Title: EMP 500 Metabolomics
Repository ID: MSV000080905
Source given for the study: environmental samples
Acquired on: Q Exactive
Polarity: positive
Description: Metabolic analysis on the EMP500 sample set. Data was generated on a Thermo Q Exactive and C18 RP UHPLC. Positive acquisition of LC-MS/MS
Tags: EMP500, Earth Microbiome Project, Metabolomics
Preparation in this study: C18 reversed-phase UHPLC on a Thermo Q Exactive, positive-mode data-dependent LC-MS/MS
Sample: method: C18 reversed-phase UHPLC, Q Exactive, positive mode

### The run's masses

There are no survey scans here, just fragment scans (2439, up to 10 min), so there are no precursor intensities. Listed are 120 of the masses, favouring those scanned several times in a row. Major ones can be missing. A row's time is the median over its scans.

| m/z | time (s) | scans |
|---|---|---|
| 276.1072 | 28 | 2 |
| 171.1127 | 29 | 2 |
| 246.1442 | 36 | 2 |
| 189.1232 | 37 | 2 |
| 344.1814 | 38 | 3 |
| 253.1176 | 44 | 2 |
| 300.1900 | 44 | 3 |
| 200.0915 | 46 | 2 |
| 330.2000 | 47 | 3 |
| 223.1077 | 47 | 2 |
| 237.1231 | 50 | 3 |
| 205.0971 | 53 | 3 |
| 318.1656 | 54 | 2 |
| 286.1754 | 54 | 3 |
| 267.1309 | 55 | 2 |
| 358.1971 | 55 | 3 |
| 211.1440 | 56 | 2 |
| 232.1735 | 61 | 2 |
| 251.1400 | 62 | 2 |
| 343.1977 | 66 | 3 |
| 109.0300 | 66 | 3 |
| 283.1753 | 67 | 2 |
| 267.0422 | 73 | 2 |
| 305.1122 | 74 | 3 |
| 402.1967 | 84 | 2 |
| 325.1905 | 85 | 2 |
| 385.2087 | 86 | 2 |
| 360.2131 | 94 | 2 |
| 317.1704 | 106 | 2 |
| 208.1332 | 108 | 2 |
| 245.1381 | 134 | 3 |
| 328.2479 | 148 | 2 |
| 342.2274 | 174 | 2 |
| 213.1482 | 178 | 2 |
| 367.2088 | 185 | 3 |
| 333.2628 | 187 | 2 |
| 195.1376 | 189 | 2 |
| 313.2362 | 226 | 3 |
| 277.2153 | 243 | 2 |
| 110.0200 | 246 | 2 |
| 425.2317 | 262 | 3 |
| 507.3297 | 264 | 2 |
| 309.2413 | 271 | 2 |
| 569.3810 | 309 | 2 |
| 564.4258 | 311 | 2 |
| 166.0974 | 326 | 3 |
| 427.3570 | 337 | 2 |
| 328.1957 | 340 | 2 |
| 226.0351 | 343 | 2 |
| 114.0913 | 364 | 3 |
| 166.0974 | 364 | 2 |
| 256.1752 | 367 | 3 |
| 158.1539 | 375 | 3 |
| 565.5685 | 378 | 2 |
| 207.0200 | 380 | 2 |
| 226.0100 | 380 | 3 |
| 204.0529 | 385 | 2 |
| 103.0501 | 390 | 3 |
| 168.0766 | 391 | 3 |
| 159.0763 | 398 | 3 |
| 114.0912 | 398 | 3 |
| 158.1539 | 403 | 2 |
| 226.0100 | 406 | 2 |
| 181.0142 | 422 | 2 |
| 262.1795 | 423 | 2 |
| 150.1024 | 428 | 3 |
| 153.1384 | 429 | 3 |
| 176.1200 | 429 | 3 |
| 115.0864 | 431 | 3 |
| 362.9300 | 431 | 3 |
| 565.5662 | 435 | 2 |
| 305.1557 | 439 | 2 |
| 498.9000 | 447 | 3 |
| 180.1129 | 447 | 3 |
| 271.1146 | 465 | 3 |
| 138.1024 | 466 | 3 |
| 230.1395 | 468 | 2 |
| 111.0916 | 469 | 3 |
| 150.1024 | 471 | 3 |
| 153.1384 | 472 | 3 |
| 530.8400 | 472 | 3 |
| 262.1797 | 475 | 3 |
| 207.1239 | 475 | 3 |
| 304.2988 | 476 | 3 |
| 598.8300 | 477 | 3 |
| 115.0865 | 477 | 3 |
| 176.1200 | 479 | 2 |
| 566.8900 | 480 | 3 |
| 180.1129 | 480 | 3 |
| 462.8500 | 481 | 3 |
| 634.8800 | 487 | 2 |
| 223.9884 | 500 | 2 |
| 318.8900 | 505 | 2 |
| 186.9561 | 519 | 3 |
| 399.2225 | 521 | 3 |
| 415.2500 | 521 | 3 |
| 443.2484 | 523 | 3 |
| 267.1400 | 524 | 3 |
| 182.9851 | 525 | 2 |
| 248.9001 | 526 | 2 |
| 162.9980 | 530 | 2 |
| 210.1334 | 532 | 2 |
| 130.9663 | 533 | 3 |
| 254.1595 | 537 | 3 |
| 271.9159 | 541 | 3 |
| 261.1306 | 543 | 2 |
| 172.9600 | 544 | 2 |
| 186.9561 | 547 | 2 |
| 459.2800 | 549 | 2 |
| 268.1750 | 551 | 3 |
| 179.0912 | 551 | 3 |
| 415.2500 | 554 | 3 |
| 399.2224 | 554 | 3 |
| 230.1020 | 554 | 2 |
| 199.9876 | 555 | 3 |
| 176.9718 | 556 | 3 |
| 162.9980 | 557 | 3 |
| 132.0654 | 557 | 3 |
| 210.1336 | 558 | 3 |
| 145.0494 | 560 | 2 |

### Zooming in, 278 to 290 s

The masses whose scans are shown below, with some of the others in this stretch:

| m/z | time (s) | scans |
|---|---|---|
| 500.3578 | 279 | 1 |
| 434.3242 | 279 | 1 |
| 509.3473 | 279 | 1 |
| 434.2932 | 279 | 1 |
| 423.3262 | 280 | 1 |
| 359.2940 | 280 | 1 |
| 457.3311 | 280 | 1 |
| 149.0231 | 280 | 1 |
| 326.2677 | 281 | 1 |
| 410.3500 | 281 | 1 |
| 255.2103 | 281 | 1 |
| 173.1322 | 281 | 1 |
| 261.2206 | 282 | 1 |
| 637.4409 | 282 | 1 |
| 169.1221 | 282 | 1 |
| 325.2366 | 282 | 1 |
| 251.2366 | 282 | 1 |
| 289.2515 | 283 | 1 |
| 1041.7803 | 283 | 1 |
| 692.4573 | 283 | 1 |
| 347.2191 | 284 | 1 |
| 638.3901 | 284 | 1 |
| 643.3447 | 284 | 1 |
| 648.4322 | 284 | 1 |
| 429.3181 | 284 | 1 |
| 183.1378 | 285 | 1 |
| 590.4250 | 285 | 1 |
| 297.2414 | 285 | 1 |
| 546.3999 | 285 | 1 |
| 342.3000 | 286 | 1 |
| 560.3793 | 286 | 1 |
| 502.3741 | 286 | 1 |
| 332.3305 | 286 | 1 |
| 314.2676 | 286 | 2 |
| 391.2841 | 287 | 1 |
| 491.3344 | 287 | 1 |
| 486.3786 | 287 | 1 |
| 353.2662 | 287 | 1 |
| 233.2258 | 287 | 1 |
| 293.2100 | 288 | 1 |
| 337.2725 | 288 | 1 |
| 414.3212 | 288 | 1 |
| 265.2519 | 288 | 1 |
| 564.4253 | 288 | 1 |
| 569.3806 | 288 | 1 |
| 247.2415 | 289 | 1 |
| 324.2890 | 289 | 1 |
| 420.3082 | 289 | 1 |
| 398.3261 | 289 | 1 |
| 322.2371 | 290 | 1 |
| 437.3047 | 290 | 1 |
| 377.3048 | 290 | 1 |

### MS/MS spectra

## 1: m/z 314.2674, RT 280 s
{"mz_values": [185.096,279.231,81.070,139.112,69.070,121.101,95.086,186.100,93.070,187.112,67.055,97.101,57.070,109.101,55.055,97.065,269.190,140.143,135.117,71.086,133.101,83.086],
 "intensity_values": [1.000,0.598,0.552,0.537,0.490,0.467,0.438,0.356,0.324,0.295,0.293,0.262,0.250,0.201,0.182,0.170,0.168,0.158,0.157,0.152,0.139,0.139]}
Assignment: C18H36NO3+; most likely C18H32O3 as [M+NH4]+. No structure assigned.
Annotated peaks:
  m/z 55.055 C4H7+
  m/z 57.070 C4H9+
  m/z 67.055 C5H7+
  m/z 69.070 C5H9+
  m/z 71.086 C5H11+
  m/z 81.070 C6H9+
  m/z 83.086 C6H11+
  m/z 93.070 C7H9+
  m/z 95.086 C7H11+
  m/z 97.065 C6H9O+
  m/z 97.101 C7H13+
  m/z 109.101 C8H13+
  m/z 121.101 C9H13+
  m/z 133.101 C10H13+
  m/z 135.117 C10H15+
  m/z 139.112 C9H15O+
  m/z 279.231 C18H31O2+

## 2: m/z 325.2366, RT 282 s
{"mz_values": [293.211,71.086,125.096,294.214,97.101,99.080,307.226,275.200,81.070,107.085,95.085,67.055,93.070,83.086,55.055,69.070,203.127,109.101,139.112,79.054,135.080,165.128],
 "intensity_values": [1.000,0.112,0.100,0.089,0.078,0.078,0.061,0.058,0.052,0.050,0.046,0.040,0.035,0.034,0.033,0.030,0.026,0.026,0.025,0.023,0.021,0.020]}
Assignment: A weak lead: FA 18:3;O2 methyl ester, C19H32O4, [M+H]+.
Annotated peaks:
  m/z 71.086 C5H11+
  m/z 81.070 C6H9+
  m/z 95.085 C7H11+
  m/z 97.101 C7H13+
  m/z 99.080 C6H11O+
  m/z 107.085 C8H11+
  m/z 125.096 C8H13O+
  m/z 275.200 C18H27O2+
  m/z 293.211 C18H29O3+
  m/z 307.226 C19H31O3+

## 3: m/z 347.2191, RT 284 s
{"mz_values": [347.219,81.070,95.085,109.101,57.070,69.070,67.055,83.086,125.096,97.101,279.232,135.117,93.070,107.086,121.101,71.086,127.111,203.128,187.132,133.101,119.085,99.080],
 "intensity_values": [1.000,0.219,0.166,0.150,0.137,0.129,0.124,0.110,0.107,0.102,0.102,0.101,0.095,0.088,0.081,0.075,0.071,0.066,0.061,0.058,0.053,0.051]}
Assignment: Elutes with scan 2, and the two masses fit one molecule, C19H32O4, as [M+H]+ there and [M+Na]+ here. So this ion is probably C19H32NaO4+.
Annotated peaks:
  m/z 57.070 C4H9+
  m/z 67.055 C5H7+
  m/z 69.070 C5H9+
  m/z 71.086 C5H11+
  m/z 81.070 C6H9+
  m/z 83.086 C6H11+
  m/z 93.070 C7H9+
  m/z 95.085 C7H11+
  m/z 97.101 C7H13+
  m/z 99.080 C6H11O+
  m/z 107.086 C8H11+
  m/z 109.101 C8H13+
  m/z 119.085 C9H11+
  m/z 121.101 C9H13+
  m/z 125.096 C8H13O+
  m/z 127.111 C8H15O+
  m/z 133.101 C10H13+
  m/z 135.117 C10H15+
  m/z 187.132 C10H19O3+
  m/z 203.128 C10H19O4+
  m/z 279.232 C18H31O2+
  m/z 347.219 C19H32NaO4+ precursor

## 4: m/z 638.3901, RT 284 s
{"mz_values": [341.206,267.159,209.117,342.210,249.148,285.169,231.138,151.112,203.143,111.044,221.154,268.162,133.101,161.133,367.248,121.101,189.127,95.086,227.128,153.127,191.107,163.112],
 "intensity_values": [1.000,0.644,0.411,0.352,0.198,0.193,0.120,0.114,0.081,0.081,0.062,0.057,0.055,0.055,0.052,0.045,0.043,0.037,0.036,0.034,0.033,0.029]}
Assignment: Best ion formula, uncertain: C34H56NO10+. This ion alone may not settle the call.
Annotated peaks:
  m/z 111.044 C6H7O2+
  m/z 121.101 C9H13+
  m/z 133.101 C10H13+
  m/z 151.112 C10H15O+
  m/z 161.133 C12H17+
  m/z 189.127 C13H17O+
  m/z 203.143 C14H19O+
  m/z 209.117 C12H17O3+
  m/z 221.154 C14H21O2+
  m/z 231.138 C15H19O2+
  m/z 249.148 C15H21O3+
  m/z 267.159 C15H23O4+
  m/z 285.169 C15H25O5+
  m/z 367.248 C21H35O5+

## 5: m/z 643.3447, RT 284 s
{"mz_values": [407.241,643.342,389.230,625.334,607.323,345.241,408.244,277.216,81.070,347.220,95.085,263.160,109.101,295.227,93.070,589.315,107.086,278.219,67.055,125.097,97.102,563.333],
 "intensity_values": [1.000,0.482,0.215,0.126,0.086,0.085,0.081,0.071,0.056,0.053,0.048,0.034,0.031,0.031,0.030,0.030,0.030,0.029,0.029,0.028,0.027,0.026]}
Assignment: Best ion formula, uncertain: C34H52NaO10+.
Annotated peaks:
  m/z 81.070 C6H9+
  m/z 95.085 C7H11+
  m/z 277.216 C18H29O2+
  m/z 389.230 C21H34NaO5+
  m/z 625.334 C34H50NaO9+
  m/z 643.342 C34H52NaO10+ precursor

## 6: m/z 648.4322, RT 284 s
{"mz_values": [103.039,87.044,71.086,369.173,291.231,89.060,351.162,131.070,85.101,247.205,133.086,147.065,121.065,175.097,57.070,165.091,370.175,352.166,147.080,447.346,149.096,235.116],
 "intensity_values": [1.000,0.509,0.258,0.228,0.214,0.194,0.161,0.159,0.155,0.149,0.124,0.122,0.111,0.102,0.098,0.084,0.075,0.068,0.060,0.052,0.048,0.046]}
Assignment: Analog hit: Nonoxynol-9 | CCCCCCCCCc1ccc(OCCOCCOCCOCCOCCOCCOCCOCCOCCO)cc1 | [M+NH4]+ | delta +13.9793 | +O -H2. Likely C33H58O11, observed as [M+NH4]+. The scaffold is a hypothesis.
Annotated peaks:
  m/z 57.070 C4H9+
  m/z 71.086 C5H11+
  m/z 85.101 C6H13+
  m/z 87.044 C4H7O2+
  m/z 89.060 C4H9O2+
  m/z 103.039 C4H7O3+
  m/z 121.065 C8H9O+
  m/z 131.070 C6H11O3+
  m/z 133.086 C6H13O3+
  m/z 147.065 C6H11O4+
  m/z 147.080 C10H11O+
  m/z 149.096 C10H13O+
  m/z 165.091 C10H13O2+
  m/z 175.097 C8H15O4+
  m/z 247.205 C17H27O+
  m/z 291.231 C19H31O2+

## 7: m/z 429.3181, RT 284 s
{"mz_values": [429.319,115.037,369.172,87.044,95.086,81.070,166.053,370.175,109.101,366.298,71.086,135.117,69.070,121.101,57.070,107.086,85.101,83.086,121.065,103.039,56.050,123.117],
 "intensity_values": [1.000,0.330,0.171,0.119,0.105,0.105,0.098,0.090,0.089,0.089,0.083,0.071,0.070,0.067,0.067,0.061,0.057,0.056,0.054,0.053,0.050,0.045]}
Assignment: Fragments with one fitting formula: 135.117 C10H15+, 123.117 C9H15+, 121.101 C9H13+, 109.101 C8H13+, 107.086 C8H11+, 103.039 C4H7O3+, 95.086 C7H11+, 87.044 C4H7O2+, 85.101 C6H13+, 83.086 C6H11+, 81.070 C6H9+, 71.086 C5H11+, 69.070 C5H9+, 57.070 C4H9+, 56.050 C3H6N+.

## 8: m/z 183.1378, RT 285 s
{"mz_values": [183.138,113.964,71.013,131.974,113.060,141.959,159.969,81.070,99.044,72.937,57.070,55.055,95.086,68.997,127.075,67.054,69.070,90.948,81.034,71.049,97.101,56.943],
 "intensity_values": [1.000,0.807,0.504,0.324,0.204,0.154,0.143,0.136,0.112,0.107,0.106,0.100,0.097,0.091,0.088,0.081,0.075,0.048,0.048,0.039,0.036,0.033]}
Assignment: C11H19O2+; most likely C11H18O2 as [M+H]+. No structure assigned.

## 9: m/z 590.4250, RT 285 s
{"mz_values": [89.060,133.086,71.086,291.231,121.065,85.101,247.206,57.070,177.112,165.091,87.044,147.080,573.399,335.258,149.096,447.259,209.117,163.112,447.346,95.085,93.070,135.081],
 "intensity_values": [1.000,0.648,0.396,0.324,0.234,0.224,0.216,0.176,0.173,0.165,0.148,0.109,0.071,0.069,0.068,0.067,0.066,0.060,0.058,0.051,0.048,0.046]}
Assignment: [M+NH4]+ of C31H56O9; a weak lead is CCCCCCCCCc1ccc(OCCOCCOCCOCCOCCOCCOCCOCCO)cc1 or something close to it.
Annotated peaks:
  m/z 57.070 C4H9+
  m/z 71.086 C5H11+
  m/z 85.101 C6H13+
  m/z 87.044 C4H7O2+
  m/z 93.070 C7H9+
  m/z 95.085 C7H11+
  m/z 121.065 C8H9O+
  m/z 135.081 C9H11O+
  m/z 147.080 C10H11O+
  m/z 149.096 C10H13O+
  m/z 163.112 C11H15O+
  m/z 165.091 C10H13O2+
  m/z 209.117 C12H17O3+
  m/z 247.206 C17H27O+
  m/z 291.231 C19H31O2+
  m/z 447.259 C22H39O9+
  m/z 447.346 C28H47O4+
  m/z 573.399 C31H57O9+
Chance of each structure for C31H56O9 [M+NH4]+:
  CCCCCCCCCc1ccc(OCCOCCOCCOCCOCCOCCOCCOCCO)cc1 0.30
  CCCCCCC(C)(C)c1ccc(OCCOCCOCCOCCOCCOCCOCCOCCO)cc1 0.20
  not listed 0.50

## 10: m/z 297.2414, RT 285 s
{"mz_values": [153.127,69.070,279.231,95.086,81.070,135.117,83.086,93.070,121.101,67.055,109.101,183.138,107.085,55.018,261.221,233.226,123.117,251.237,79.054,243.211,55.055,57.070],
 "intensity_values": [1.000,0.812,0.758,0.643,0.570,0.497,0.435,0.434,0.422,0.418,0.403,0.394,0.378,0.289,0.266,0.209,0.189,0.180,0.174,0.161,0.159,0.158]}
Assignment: Comes out with scan 1, and the two masses fit one molecule, C18H32O3, as [M+NH4]+ there and [M+H]+ here. Probably FA 18:2;O, C18H32O3, as [M+H]+.
Annotated peaks:
  m/z 55.018 C3H3O+
  m/z 55.055 C4H7+
  m/z 57.070 C4H9+
  m/z 67.055 C5H7+
  m/z 69.070 C5H9+
  m/z 79.054 C6H7+
  m/z 81.070 C6H9+
  m/z 83.086 C6H11+
  m/z 93.070 C7H9+
  m/z 95.086 C7H11+
  m/z 107.085 C8H11+
  m/z 109.101 C8H13+
  m/z 121.101 C9H13+
  m/z 123.117 C9H15+
  m/z 135.117 C10H15+
  m/z 153.127 C10H17O+
  m/z 183.138 C11H19O2+
  m/z 233.226 C17H29+
  m/z 243.211 C18H27+
  m/z 251.237 C17H31O+
  m/z 261.221 C18H29O+
  m/z 279.231 C18H31O2+

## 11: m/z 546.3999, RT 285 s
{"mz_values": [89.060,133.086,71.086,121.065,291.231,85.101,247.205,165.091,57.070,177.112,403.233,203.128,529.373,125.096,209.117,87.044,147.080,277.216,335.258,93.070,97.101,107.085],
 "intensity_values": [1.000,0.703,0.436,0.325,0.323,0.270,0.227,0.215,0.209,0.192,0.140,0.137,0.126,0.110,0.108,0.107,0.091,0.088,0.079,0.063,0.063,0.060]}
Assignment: [M+NH4]+ of C29H52O8; a weak lead is CCCCCCCCCc1ccc(OCCOCCOCCOCCOCCOCCOCCO)cc1 or something close to it.
Annotated peaks:
  m/z 57.070 C4H9+
  m/z 71.086 C5H11+
  m/z 85.101 C6H13+
  m/z 87.044 C4H7O2+
  m/z 93.070 C7H9+
  m/z 97.101 C7H13+
  m/z 107.085 C8H11+
  m/z 121.065 C8H9O+
  m/z 125.096 C8H13O+
  m/z 147.080 C10H11O+
  m/z 165.091 C10H13O2+
  m/z 203.128 C10H19O4+
  m/z 209.117 C12H17O3+
  m/z 247.205 C17H27O+
  m/z 277.216 C18H29O2+
  m/z 291.231 C19H31O2+
  m/z 403.233 C20H35O8+
  m/z 529.373 C29H53O8+
Chance of each structure for C29H52O8 [M+NH4]+:
  CCCCCCCCCc1ccc(OCCOCCOCCOCCOCCOCCOCCO)cc1 0.21
  CCCCCCC(C)(C)c1ccc(OCCOCCOCCOCCOCCOCCOCCO)cc1 0.18
  not listed 0.61

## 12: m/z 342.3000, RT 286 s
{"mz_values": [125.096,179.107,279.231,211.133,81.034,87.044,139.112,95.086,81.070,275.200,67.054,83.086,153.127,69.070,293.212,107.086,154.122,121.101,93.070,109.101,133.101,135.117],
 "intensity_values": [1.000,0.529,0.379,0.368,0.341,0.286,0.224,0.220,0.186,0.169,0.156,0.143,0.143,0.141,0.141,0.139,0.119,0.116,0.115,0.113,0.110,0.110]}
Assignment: C20H40NO3+; most likely C20H36O3 as [M+NH4]+. No structure assigned.
Annotated peaks:
  m/z 67.054 C5H7+
  m/z 69.070 C5H9+
  m/z 81.034 C5H5O+
  m/z 81.070 C6H9+
  m/z 83.086 C6H11+
  m/z 87.044 C4H7O2+
  m/z 93.070 C7H9+
  m/z 95.086 C7H11+
  m/z 107.086 C8H11+
  m/z 109.101 C8H13+
  m/z 121.101 C9H13+
  m/z 125.096 C8H13O+
  m/z 133.101 C10H13+
  m/z 135.117 C10H15+
  m/z 139.112 C9H15O+
  m/z 153.127 C10H17O+
  m/z 154.122 C9H16NO+
  m/z 179.107 C11H15O2+
  m/z 279.231 C18H31O2+

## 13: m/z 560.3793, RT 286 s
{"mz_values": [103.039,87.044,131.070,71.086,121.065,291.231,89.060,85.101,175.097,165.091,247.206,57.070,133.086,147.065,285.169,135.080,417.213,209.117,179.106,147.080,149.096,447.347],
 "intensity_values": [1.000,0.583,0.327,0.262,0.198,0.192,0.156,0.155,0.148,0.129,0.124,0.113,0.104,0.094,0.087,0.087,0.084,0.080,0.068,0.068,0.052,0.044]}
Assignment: [M+NH4]+ of C29H50O9; a weak lead is CCCCCCCCCc1ccc(OCCOCCOCCOCCOCCOCCOCC(=O)O)cc1 or something close to it.
Annotated peaks:
  m/z 57.070 C4H9+
  m/z 71.086 C5H11+
  m/z 85.101 C6H13+
  m/z 87.044 C4H7O2+
  m/z 89.060 C4H9O2+
  m/z 103.039 C4H7O3+
  m/z 121.065 C8H9O+
  m/z 131.070 C6H11O3+
  m/z 133.086 C6H13O3+
  m/z 135.080 C9H11O+
  m/z 147.065 C6H11O4+
  m/z 147.080 C10H11O+
  m/z 149.096 C10H13O+
  m/z 165.091 C10H13O2+
  m/z 175.097 C8H15O4+
  m/z 179.106 C11H15O2+
  m/z 209.117 C12H17O3+
  m/z 247.206 C17H27O+
  m/z 285.169 C15H25O5+
  m/z 291.231 C19H31O2+
  m/z 417.213 C20H33O9+
  m/z 447.347 C28H47O4+
Chance of each structure for C29H50O9 [M+NH4]+:
  CCCCCCCCCc1ccc(OCCOCCOCCOCCOCCOCCOCC(=O)O)cc1 0.36
  CCC(C)CCC(CC)c1ccc(OCCOCCOCCOCCOCCOCCOCC(=O)O)cc1 0.08
  not listed 0.56

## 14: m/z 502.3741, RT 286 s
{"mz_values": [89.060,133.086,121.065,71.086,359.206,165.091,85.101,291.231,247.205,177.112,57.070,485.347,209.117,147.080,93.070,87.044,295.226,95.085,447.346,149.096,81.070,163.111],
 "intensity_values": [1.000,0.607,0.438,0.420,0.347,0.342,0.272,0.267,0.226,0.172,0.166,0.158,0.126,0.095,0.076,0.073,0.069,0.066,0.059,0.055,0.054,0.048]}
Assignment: C27H52NO7+; most likely C27H48O7 as [M+NH4]+. No structure assigned.
Annotated peaks:
  m/z 57.070 C4H9+
  m/z 71.086 C5H11+
  m/z 81.070 C6H9+
  m/z 85.101 C6H13+
  m/z 87.044 C4H7O2+
  m/z 93.070 C7H9+
  m/z 95.085 C7H11+
  m/z 121.065 C8H9O+
  m/z 147.080 C10H11O+
  m/z 149.096 C10H13O+
  m/z 163.111 C11H15O+
  m/z 165.091 C10H13O2+
  m/z 209.117 C12H17O3+
  m/z 247.205 C17H27O+
  m/z 295.226 C18H31O3+
  m/z 359.206 C18H31O7+
  m/z 485.347 C27H49O7+
Chance of each structure for C27H48O7 [M+NH4]+:
  CCCCCCC(C)(C)c1ccc(OCCOCCOCCOCCOCCOCCO)cc1 0.21
  CCCCCCCCCc1ccc(OCCOCCOCCOCCOCCOCCO)cc1 0.14
  not listed 0.65

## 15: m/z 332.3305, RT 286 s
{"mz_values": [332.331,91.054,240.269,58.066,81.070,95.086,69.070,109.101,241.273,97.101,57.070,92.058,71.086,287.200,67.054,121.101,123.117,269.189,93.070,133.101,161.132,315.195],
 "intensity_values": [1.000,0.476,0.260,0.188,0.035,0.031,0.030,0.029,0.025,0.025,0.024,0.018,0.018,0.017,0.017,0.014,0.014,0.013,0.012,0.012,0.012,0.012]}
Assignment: [M]+ of C23H42N: Benzyl-dimethyl-tetradecylammonium, CCCCCCCCCCCCCC[N+](C)(C)Cc1ccccc1, or an isomer much like it.
Annotated peaks:
  m/z 57.070 C4H9+
  m/z 58.066 C3H8N+
  m/z 69.070 C5H9+
  m/z 81.070 C6H9+
  m/z 91.054 C7H7+
  m/z 95.086 C7H11+
  m/z 97.101 C7H13+
  m/z 109.101 C8H13+
  m/z 240.269 C16H34N+
  m/z 332.331 C23H42N+ precursor

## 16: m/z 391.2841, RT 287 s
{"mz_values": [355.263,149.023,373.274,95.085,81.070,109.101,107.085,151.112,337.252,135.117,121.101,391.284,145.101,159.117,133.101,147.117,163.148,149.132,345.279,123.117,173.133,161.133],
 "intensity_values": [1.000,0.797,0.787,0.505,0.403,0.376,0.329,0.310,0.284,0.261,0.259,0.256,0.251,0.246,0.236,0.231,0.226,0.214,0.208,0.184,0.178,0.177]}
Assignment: The ion is C24H39O4+.
Annotated peaks:
  m/z 81.070 C6H9+
  m/z 95.085 C7H11+
  m/z 107.085 C8H11+
  m/z 109.101 C8H13+
  m/z 121.101 C9H13+
  m/z 123.117 C9H15+
  m/z 133.101 C10H13+
  m/z 135.117 C10H15+
  m/z 145.101 C11H13+
  m/z 147.117 C11H15+
  m/z 149.023 C8H5O3+
  m/z 149.132 C11H17+
  m/z 151.112 C10H15O+
  m/z 159.117 C12H15+
  m/z 161.133 C12H17+
  m/z 163.148 C12H19+
  m/z 173.133 C13H17+
  m/z 337.252 C24H33O+
  m/z 345.279 C23H37O2+
  m/z 355.263 C24H35O2+
  m/z 373.274 C24H37O3+
  m/z 391.284 C24H39O4+ precursor

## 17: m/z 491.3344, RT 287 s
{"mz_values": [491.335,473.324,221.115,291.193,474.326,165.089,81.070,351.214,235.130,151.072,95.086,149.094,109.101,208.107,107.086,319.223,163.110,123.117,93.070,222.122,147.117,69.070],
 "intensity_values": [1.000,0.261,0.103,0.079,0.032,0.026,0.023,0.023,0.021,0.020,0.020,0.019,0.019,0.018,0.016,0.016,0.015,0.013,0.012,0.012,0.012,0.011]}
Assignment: Candidate ion formulas, none certain: C27H48NaO6+, score 0.64. If right, neutral C27H48O6, [M+Na]+. If C27H48NaO6+: peaks explained: 473.324 C27H46NaO5+, 351.214 C18H32NaO5+, 319.223 C18H32NaO3+, 291.193 C16H28NaO3+, 235.130 C12H20NaO3+, 221.115 C11H18NaO3+, 165.089 C8H14NaO2+, 163.110 C9H16NaO+, 151.072 C7H12NaO2+, 149.094 C8H14NaO+, 147.117 C11H15+, 123.117 C9H15+, 109.101 C8H13+, 107.086 C8H11+, 95.086 C7H11+, 93.070 C7H9+, 81.070 C6H9+, 69.070 C5H9+. Losses from the precursor: H2O to 473.324.

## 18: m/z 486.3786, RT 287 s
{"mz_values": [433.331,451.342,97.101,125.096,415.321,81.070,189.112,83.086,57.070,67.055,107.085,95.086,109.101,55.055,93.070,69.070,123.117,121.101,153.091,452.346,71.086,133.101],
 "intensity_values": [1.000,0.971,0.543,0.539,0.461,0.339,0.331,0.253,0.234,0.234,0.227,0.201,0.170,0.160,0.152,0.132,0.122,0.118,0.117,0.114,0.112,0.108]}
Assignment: C27H52NO6+; most likely C27H48O6 as [M+NH4]+. No structure assigned. A better scan would help confirm this.
Annotated peaks:
  m/z 55.055 C4H7+
  m/z 57.070 C4H9+
  m/z 67.055 C5H7+
  m/z 69.070 C5H9+
  m/z 71.086 C5H11+
  m/z 81.070 C6H9+
  m/z 83.086 C6H11+
  m/z 93.070 C7H9+
  m/z 95.086 C7H11+
  m/z 97.101 C7H13+
  m/z 107.085 C8H11+
  m/z 109.101 C8H13+
  m/z 121.101 C9H13+
  m/z 123.117 C9H15+
  m/z 125.096 C8H13O+
  m/z 133.101 C10H13+
  m/z 153.091 C9H13O2+
  m/z 189.112 C9H17O4+
  m/z 415.321 C27H43O3+
  m/z 433.331 C27H45O4+
  m/z 451.342 C27H47O5+

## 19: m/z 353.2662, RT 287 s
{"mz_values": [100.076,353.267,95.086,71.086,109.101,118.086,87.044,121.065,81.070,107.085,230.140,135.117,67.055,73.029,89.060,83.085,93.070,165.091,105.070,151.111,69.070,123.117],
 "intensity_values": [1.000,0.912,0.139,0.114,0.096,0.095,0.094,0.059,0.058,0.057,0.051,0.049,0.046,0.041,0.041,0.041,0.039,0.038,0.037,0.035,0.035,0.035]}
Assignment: Best ion formula, uncertain: C21H37O4+. A better scan would help confirm this.

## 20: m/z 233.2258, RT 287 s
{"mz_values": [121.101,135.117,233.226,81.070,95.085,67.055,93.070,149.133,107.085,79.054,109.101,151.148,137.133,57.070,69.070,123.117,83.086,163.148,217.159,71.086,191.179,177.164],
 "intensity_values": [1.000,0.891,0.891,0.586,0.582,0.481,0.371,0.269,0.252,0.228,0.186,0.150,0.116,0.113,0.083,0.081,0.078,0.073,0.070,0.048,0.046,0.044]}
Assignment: The ion is C17H29+.
Annotated peaks:
  m/z 57.070 C4H9+
  m/z 67.055 C5H7+
  m/z 69.070 C5H9+
  m/z 71.086 C5H11+
  m/z 79.054 C6H7+
  m/z 81.070 C6H9+
  m/z 83.086 C6H11+
  m/z 93.070 C7H9+
  m/z 95.085 C7H11+
  m/z 107.085 C8H11+
  m/z 109.101 C8H13+
  m/z 121.101 C9H13+
  m/z 123.117 C9H15+
  m/z 135.117 C10H15+
  m/z 137.133 C10H17+
  m/z 149.133 C11H17+
  m/z 151.148 C11H19+
  m/z 163.148 C12H19+
  m/z 177.164 C13H21+
  m/z 191.179 C14H23+
  m/z 233.226 C17H29+ precursor

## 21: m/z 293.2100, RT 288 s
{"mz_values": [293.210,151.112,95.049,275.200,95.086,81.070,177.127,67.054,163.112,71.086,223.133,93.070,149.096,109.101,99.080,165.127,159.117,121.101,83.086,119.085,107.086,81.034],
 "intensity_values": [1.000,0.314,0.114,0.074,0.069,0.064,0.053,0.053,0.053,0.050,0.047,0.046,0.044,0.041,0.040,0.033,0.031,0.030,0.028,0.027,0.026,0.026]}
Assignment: The ion is C18H29O3+.
Annotated peaks:
  m/z 67.054 C5H7+
  m/z 71.086 C5H11+
  m/z 81.034 C5H5O+
  m/z 81.070 C6H9+
  m/z 83.086 C6H11+
  m/z 93.070 C7H9+
  m/z 95.049 C6H7O+
  m/z 95.086 C7H11+
  m/z 99.080 C6H11O+
  m/z 107.086 C8H11+
  m/z 109.101 C8H13+
  m/z 119.085 C9H11+
  m/z 121.101 C9H13+
  m/z 149.096 C10H13O+
  m/z 151.112 C10H15O+
  m/z 159.117 C12H15+
  m/z 163.112 C11H15O+
  m/z 165.127 C11H17O+
  m/z 177.127 C12H17O+
  m/z 223.133 C13H19O3+
  m/z 275.200 C18H27O2+
  m/z 293.210 C18H29O3+ precursor

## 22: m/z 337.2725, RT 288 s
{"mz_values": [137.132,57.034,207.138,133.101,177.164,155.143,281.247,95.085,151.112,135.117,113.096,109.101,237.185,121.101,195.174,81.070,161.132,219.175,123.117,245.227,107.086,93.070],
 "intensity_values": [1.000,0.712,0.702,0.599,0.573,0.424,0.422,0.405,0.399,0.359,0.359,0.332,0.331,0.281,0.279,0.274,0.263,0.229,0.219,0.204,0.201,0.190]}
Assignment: The ion is C21H37O3+.
Annotated peaks:
  m/z 57.034 C3H5O+
  m/z 81.070 C6H9+
  m/z 93.070 C7H9+
  m/z 95.085 C7H11+
  m/z 107.086 C8H11+
  m/z 109.101 C8H13+
  m/z 113.096 C7H13O+
  m/z 121.101 C9H13+
  m/z 123.117 C9H15+
  m/z 133.101 C10H13+
  m/z 135.117 C10H15+
  m/z 137.132 C10H17+
  m/z 151.112 C10H15O+
  m/z 155.143 C10H19O+
  m/z 161.132 C12H17+
  m/z 177.164 C13H21+
  m/z 195.174 C13H23O+
  m/z 207.138 C13H19O2+
  m/z 219.175 C15H23O+
  m/z 237.185 C15H25O2+
  m/z 245.227 C18H29+
  m/z 281.247 C18H33O2+

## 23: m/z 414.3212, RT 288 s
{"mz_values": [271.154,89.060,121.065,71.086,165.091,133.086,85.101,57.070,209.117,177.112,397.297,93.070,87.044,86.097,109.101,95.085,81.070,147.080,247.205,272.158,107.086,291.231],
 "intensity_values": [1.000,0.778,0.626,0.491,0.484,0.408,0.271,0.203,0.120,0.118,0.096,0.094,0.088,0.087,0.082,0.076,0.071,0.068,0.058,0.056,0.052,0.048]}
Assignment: The ion is C23H44NO5+.
Annotated peaks:
  m/z 57.070 C4H9+
  m/z 71.086 C5H11+
  m/z 81.070 C6H9+
  m/z 85.101 C6H13+
  m/z 87.044 C4H7O2+
  m/z 93.070 C7H9+
  m/z 95.085 C7H11+
  m/z 107.086 C8H11+
  m/z 109.101 C8H13+
  m/z 121.065 C8H9O+
  m/z 147.080 C10H11O+
  m/z 165.091 C10H13O2+
  m/z 209.117 C12H17O3+
  m/z 271.154 C14H23O5+
  m/z 397.297 C23H41O5+

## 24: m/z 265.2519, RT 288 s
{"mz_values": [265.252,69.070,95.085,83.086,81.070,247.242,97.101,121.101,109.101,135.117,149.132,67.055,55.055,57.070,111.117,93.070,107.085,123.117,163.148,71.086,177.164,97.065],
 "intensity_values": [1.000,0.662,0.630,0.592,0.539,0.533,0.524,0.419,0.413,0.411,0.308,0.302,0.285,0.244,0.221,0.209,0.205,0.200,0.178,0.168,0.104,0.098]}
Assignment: The ion is C18H33O+.
Annotated peaks:
  m/z 55.055 C4H7+
  m/z 57.070 C4H9+
  m/z 67.055 C5H7+
  m/z 69.070 C5H9+
  m/z 71.086 C5H11+
  m/z 81.070 C6H9+
  m/z 83.086 C6H11+
  m/z 93.070 C7H9+
  m/z 95.085 C7H11+
  m/z 97.065 C6H9O+
  m/z 97.101 C7H13+
  m/z 107.085 C8H11+
  m/z 109.101 C8H13+
  m/z 111.117 C8H15+
  m/z 121.101 C9H13+
  m/z 123.117 C9H15+
  m/z 135.117 C10H15+
  m/z 149.132 C11H17+
  m/z 163.148 C12H19+
  m/z 177.164 C13H21+
  m/z 247.242 C18H31+
  m/z 265.252 C18H33O+ precursor

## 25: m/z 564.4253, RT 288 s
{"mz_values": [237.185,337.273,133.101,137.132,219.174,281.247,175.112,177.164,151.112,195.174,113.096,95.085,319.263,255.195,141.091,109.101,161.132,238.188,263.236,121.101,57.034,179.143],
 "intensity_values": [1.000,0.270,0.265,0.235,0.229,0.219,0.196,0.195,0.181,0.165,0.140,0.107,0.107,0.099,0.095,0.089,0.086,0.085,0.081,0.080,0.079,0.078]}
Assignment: The ion is C33H58NO6+.
Annotated peaks:
  m/z 57.034 C3H5O+
  m/z 95.085 C7H11+
  m/z 109.101 C8H13+
  m/z 113.096 C7H13O+
  m/z 121.101 C9H13+
  m/z 133.101 C10H13+
  m/z 137.132 C10H17+
  m/z 141.091 C8H13O2+
  m/z 151.112 C10H15O+
  m/z 161.132 C12H17+
  m/z 175.112 C12H15O+
  m/z 177.164 C13H21+
  m/z 179.143 C12H19O+
  m/z 195.174 C13H23O+
  m/z 219.174 C15H23O+
  m/z 237.185 C15H25O2+
  m/z 255.195 C15H27O3+
  m/z 263.236 C18H31O+
  m/z 281.247 C18H33O2+
  m/z 319.263 C21H35O2+
  m/z 337.273 C21H37O3+

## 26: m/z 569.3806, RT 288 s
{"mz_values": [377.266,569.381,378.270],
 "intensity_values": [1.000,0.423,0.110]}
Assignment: The ion is C33H54NaO6+. This ion alone may not settle the call.

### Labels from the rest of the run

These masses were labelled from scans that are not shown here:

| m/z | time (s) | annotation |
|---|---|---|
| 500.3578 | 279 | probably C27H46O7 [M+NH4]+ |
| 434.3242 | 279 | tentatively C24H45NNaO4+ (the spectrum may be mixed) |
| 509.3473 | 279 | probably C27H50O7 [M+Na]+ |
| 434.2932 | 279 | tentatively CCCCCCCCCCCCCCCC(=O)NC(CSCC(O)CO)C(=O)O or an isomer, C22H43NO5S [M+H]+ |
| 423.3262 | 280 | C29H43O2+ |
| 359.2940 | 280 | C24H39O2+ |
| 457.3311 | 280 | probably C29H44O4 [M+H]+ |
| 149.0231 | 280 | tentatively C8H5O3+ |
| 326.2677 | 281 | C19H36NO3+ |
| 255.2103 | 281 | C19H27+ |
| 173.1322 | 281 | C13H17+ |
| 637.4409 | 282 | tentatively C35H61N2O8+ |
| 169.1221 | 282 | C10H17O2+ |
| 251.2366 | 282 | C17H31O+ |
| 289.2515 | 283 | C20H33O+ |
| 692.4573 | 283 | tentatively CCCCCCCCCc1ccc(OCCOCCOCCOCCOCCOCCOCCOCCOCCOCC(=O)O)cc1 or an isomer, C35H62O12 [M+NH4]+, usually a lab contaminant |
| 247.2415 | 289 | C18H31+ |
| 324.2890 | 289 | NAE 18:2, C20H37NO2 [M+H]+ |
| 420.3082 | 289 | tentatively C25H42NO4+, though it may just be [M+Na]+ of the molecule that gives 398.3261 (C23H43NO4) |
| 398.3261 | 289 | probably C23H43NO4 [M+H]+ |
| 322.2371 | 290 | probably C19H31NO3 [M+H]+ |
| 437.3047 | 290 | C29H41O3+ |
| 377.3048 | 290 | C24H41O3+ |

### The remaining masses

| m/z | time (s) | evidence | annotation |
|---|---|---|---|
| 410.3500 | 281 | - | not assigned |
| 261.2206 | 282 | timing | probably [M+H-2H2O]+ of the molecule that gives 297.2414 (likely FA 18:2;O) |
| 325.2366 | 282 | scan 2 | tentatively FA 18:3;O2 methyl ester, C19H32O4 [M+H]+ |
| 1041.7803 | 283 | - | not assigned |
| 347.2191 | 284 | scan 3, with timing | probably [M+Na]+ of the molecule that gives 325.2366 (tentatively FA 18:3;O2 methyl ester) |
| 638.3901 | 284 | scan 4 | tentatively C34H56NO10+ |
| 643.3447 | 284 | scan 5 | tentatively C34H52NaO10+ |
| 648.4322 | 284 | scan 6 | probably C33H58O11 [M+NH4]+ |
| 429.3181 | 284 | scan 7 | not assigned |
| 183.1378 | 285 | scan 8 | probably C11H18O2 [M+H]+ |
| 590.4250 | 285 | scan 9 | tentatively CCCCCCCCCc1ccc(OCCOCCOCCOCCOCCOCCOCCOCCO)cc1 or an isomer, C31H56O9 [M+NH4]+, usually a lab contaminant |
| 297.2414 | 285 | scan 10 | likely FA 18:2;O, C18H32O3 [M+H]+ |
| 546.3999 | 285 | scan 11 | tentatively CCCCCCCCCc1ccc(OCCOCCOCCOCCOCCOCCOCCO)cc1 or an isomer, C29H52O8 [M+NH4]+, usually a lab contaminant |
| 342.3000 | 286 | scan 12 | probably C20H36O3 [M+NH4]+ |
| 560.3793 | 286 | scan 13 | tentatively CCCCCCCCCc1ccc(OCCOCCOCCOCCOCCOCCOCC(=O)O)cc1 or an isomer, C29H50O9 [M+NH4]+, usually a lab contaminant |
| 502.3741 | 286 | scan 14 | probably C27H48O7 [M+NH4]+ |
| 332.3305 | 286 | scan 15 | Benzyl-dimethyl-tetradecylammonium or an isomer, C23H42N [M]+, usually a lab contaminant |
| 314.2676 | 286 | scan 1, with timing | probably [M+NH4]+ of the molecule that gives 297.2414 (likely FA 18:2;O) |
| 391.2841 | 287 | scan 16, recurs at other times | C24H39O4+ (perhaps background, or a peak's tail) |
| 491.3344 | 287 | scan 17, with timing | probably [M+Na]+ of the molecule that gives 486.3786 (C27H48O6) |
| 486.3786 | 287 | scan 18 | probably C27H48O6 [M+NH4]+ |
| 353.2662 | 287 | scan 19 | tentatively C21H37O4+ |
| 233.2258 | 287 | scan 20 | C17H29+ |
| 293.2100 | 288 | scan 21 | C18H29O3+ |
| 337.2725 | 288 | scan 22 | C21H37O3+ |
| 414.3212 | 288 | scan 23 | C23H44NO5+ |
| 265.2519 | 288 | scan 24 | C18H33O+ |
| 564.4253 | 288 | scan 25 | C33H58NO6+ |
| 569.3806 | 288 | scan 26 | probably C33H54NaO6+ |

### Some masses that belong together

- At 282 s, 2 masses probably come from one molecule, tentatively FA 18:3;O2 methyl ester (C19H32O4): 325.2366 [M+H]+ and 347.2191 [M+Na]+.
- At 285 s, 3 masses probably come from one molecule, likely FA 18:2;O (C18H32O3): 297.2414 [M+H]+, 314.2676 [M+NH4]+ and 261.2206 [M+H-2H2O]+.
- At 287 s, 2 masses probably come from one molecule, C27H48O6: 486.3786 [M+NH4]+ and 491.3344 [M+Na]+.